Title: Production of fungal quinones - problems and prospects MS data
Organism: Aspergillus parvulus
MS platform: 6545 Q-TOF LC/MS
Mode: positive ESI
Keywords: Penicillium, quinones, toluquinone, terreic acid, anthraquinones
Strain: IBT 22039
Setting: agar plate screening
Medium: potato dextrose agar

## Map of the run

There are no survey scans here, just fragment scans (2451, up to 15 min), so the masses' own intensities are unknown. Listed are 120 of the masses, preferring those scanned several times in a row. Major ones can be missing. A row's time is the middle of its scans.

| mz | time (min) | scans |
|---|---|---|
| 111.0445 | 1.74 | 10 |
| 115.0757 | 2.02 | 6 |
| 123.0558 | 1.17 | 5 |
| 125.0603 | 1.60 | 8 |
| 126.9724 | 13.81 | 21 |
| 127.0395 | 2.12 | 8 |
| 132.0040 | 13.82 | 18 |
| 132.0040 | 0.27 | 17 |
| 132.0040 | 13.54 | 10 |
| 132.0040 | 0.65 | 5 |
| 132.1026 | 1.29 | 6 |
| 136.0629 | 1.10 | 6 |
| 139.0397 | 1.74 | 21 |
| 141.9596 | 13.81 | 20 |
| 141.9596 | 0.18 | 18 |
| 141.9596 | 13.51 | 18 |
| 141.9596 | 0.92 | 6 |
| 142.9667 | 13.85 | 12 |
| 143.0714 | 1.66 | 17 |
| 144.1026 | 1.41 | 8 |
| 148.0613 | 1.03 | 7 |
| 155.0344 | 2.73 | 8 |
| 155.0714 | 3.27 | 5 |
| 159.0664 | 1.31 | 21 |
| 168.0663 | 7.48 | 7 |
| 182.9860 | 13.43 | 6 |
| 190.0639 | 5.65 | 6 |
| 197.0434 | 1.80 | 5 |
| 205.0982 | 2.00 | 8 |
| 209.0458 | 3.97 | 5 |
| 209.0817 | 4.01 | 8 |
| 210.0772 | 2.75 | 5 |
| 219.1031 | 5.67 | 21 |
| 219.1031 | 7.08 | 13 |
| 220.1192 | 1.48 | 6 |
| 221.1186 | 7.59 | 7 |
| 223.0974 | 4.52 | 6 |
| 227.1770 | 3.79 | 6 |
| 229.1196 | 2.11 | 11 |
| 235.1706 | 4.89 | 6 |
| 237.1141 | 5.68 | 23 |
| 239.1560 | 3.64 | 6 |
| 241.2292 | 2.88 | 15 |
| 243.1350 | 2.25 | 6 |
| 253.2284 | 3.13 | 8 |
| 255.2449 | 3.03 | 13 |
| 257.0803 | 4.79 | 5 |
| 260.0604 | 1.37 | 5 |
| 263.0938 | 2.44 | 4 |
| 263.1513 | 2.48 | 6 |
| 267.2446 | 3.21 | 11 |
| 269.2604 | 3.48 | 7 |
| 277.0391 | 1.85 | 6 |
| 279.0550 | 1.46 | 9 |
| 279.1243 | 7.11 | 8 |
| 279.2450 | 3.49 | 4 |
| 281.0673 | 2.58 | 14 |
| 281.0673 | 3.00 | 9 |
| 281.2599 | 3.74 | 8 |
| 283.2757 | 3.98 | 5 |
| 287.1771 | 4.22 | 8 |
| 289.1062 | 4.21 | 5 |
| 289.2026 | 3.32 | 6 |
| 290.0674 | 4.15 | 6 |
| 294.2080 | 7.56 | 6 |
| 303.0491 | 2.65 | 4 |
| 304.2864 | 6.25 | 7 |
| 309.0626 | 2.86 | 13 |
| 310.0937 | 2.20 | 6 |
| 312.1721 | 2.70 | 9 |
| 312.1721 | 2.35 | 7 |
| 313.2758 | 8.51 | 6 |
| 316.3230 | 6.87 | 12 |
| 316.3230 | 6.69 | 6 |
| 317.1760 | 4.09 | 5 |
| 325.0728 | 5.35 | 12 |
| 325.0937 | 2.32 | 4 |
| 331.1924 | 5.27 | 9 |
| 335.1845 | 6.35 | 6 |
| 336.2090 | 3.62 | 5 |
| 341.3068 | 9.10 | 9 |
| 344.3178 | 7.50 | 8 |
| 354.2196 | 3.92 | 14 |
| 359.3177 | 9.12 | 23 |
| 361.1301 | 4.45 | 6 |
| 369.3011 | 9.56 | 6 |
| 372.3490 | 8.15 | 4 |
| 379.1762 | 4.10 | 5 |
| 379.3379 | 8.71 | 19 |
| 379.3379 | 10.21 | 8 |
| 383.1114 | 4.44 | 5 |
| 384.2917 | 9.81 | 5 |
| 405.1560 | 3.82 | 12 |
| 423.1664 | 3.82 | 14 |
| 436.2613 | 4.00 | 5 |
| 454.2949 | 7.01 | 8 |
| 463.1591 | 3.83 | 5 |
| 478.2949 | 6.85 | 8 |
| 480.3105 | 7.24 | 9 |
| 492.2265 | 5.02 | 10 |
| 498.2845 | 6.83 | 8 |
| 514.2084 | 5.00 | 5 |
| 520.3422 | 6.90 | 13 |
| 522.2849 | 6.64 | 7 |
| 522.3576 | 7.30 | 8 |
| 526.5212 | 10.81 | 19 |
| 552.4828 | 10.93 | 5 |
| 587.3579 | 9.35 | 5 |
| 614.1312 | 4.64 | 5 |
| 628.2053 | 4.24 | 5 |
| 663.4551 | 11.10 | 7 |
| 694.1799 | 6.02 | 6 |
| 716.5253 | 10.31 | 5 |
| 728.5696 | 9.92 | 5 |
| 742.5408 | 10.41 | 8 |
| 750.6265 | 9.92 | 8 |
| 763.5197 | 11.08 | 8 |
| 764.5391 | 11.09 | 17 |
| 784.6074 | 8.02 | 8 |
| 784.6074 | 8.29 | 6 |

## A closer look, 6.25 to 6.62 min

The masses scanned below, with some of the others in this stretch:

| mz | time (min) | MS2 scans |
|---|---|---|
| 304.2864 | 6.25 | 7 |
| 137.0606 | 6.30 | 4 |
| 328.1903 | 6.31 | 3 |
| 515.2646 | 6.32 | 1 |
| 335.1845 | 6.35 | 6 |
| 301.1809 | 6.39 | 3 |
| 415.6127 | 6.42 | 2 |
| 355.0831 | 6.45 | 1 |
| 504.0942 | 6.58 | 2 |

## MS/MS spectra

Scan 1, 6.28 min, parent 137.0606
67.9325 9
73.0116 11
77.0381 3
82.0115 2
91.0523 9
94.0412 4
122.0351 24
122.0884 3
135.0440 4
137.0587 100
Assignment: Likely formula C8H8O2 ([M+H]+, ion C8H9O2+).

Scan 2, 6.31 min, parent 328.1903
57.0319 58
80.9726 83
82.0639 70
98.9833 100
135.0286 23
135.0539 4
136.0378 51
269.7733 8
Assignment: Best ion formula, uncertain: C13H31NO6P+. A better scan would help confirm this.
Annotated peaks: m/z 80.9726 H2O3P+; m/z 82.0639 C5H8N+; m/z 98.9833 H4O4P+; m/z 136.0378 C7H6NO2+

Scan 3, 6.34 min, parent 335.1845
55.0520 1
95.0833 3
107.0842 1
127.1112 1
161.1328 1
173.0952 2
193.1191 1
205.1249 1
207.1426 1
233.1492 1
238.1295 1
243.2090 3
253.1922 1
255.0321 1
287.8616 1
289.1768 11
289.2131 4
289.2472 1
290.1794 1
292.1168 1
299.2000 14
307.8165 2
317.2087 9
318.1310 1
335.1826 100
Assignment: Best ion formula, uncertain: C17H28NaO5+. A better scan would help confirm this.

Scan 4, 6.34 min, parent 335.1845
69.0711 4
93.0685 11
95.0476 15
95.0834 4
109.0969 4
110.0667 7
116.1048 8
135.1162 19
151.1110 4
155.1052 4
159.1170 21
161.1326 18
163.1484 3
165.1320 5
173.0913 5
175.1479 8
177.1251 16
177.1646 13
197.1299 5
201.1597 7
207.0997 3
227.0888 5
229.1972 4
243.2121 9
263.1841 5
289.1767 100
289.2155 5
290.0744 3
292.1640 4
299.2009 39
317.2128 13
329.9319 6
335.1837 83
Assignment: Fragments with one fitting formula: 135.1162 C10H15+, 93.0685 C7H9+. No confident formula. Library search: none.

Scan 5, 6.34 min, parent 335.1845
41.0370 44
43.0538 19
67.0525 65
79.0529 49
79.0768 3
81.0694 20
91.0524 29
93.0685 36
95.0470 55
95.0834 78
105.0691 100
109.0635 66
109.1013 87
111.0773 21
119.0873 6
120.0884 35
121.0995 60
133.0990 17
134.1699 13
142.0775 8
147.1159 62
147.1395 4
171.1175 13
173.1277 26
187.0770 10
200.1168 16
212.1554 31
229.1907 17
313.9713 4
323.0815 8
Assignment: Best ion formula, uncertain: C17H28NaO5+. A better scan would help confirm this.
Annotated peaks: m/z 43.0538 C3H7+; m/z 79.0529 C6H7+; m/z 81.0694 C6H9+; m/z 93.0685 C7H9+; m/z 95.0470 C4H8NaO+; m/z 105.0691 C8H9+; m/z 109.0635 C7H9O+; m/z 109.1013 C8H13+; m/z 111.0773 C5H12NaO+; m/z 121.0995 C9H13+; m/z 147.1159 C11H15+; m/z 200.1168 C12H17NaO+•; m/z 212.1554 C16H20+•
Ranked candidates for C17H28O5 [M+Na]+: Arteether, CCOC1OC2OC3(C)CCC4C(C)CCC(C1C)C24OO3, p=0.19; other, p=0.81

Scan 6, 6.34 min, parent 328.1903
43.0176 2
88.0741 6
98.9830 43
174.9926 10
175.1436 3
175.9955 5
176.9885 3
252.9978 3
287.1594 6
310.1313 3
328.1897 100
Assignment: Fragments with one fitting formula: 88.0741 C4H10NO+, 43.0176 C2H3O+. Tentative formulas, best first: C13H31NO6P+, score 0.09. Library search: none.

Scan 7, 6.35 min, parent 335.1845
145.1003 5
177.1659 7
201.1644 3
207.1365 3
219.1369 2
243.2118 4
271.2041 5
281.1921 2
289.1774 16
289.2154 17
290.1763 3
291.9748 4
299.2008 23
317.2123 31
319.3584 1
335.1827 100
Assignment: Best ion formula, uncertain: C17H28NaO5+. A better scan would help confirm this.

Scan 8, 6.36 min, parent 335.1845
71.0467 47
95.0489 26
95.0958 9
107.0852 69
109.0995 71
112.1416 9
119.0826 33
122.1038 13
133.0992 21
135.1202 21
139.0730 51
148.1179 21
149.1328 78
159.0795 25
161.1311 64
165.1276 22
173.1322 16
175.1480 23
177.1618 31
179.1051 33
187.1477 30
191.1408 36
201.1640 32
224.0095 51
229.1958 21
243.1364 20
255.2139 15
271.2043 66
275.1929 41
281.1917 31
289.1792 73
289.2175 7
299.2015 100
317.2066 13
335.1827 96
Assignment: Best ion formula, uncertain: C17H28NaO5+.

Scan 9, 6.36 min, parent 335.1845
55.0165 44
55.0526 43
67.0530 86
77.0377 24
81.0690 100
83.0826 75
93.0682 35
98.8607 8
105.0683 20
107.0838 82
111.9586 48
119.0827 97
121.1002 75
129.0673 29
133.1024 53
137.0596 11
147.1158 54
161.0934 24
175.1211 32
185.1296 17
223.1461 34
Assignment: Best ion formula, uncertain: C17H28NaO5+. A better scan would help confirm this.
Annotated peaks: m/z 55.0165 C3H3O+; m/z 67.0530 C5H7+; m/z 77.0377 C6H5+; m/z 81.0690 C6H9+; m/z 93.0682 C7H9+; m/z 105.0683 C8H9+; m/z 107.0838 C8H11+; m/z 121.1002 C9H13+; m/z 137.0596 C8H9O2+; m/z 147.1158 C11H15+; m/z 161.0934 C9H14NaO+
Ranked candidates for C17H28O5 [M+Na]+: Arteether, CCOC1OC2OC3(C)CCC4C(C)CCC(C1C)C24OO3, p=0.19; other, p=0.81

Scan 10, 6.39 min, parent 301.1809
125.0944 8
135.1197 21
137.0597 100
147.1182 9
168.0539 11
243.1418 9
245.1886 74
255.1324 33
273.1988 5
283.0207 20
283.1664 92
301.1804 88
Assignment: Precursor loses H2O to 283.1664. Tentative formulas, best first: C19H25O3+, score 0.94. Top candidate: [M+H]+ of C19H24O3. Assuming C19H25O3+: fragment formulas: 283.1664 C19H23O2+, 245.1886 C17H25O+, 137.0597 C8H9O2+, 125.0944 C8H13O+. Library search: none.

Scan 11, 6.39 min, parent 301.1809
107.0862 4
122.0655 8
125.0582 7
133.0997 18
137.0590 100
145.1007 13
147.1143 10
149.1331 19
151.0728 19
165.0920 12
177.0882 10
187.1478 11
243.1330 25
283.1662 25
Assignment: Likely formula C19H24O3 ([M+H]+, ion C19H25O3+).
Annotated peaks: m/z 125.0582 C7H9O2+; m/z 133.0997 C10H13+; m/z 137.0590 C8H9O2+; m/z 145.1007 C11H13+; m/z 187.1478 C14H19+; m/z 283.1662 C19H23O2+
Ranked candidates for C19H24O3 [M+H]+: 2-methoxyestrone, COc1cc2c(cc1O)CCC1C2CCC2(C)C(=O)CCC12, p=0.32; CC12C=CC(=O)C(O)=C1CCC1C2CCC2(C)C(=O)CCC12, p=0.09; CC12C=C(O)C(=O)C=C1CCC1C2CCC2(C)C(=O)CCC12, p=0.09; 2-hydroxy-3-methoxy-estrone, COc1cc2c(cc1O)C1CCC3(C)C(=O)CCC3C1CC2, p=0.07; other, p=0.43

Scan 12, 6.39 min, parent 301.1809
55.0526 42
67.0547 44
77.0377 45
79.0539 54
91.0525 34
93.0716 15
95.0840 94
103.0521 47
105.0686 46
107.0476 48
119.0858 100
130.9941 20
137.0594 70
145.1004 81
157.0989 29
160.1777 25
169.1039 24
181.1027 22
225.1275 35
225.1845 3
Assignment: Likely formula C19H24O3 ([M+H]+, ion C19H25O3+).
Annotated peaks: m/z 67.0547 C5H7+; m/z 77.0377 C6H5+; m/z 79.0539 C6H7+; m/z 95.0840 C7H11+; m/z 105.0686 C8H9+; m/z 107.0476 C7H7O+; m/z 137.0594 C8H9O2+; m/z 145.1004 C11H13+
Ranked candidates for C19H24O3 [M+H]+: 19-oxo-androst-4-ene-3,17-dione, CC12CCC3C(CCC4=CC(=O)CCC43C=O)C1CCC2=O, p=0.32; Prallethrin, C#CCC1=C(C)C(OC(=O)C2C(C=C(C)C)C2(C)C)CC1=O, p=0.08; Androst-4-ene-3, 6, 17-trione, CC12CCC3C(CC(=O)C4=CC(=O)CCC43C)C1CCC2=O, p=0.08; other, p=0.52

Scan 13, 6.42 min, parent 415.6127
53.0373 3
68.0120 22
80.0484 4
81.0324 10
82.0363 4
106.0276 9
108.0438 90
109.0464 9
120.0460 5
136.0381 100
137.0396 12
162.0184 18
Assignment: Fragments with one fitting formula: 108.0438 C6H6NO+, 68.0120 C3H2NO+. No confident formula. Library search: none.

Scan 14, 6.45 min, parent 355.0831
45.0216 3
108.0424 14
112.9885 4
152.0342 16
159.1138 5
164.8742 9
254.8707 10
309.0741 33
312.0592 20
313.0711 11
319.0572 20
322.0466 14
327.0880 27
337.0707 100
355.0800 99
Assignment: Composition C19H15O7+; not identified further.

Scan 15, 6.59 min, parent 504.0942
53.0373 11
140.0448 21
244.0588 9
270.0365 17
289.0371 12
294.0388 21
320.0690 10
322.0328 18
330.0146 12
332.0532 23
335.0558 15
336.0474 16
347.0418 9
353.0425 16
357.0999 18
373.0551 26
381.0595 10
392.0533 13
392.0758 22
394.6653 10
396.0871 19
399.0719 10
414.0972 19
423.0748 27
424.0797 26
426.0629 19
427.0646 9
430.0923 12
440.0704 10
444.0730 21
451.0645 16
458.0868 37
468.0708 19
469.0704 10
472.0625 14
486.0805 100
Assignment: Precursor loses CH4O to 472.0625. Tentative formulas, best first: C14H22N3O17+, score 0.11. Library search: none.

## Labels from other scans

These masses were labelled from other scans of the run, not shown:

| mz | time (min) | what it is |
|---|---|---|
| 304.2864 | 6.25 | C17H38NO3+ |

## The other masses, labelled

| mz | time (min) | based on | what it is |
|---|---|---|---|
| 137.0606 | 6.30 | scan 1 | probably C8H8O2 [M+H]+ |
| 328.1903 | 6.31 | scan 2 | tentatively C13H31NO6P+ |
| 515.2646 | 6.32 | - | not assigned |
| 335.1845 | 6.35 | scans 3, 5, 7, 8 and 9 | tentatively C17H28NaO5+ |
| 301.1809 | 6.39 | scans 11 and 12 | probably C19H24O3 [M+H]+ |
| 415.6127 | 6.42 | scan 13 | not assigned |
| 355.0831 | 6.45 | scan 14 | probably C19H15O7+ |
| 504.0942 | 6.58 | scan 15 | not assigned |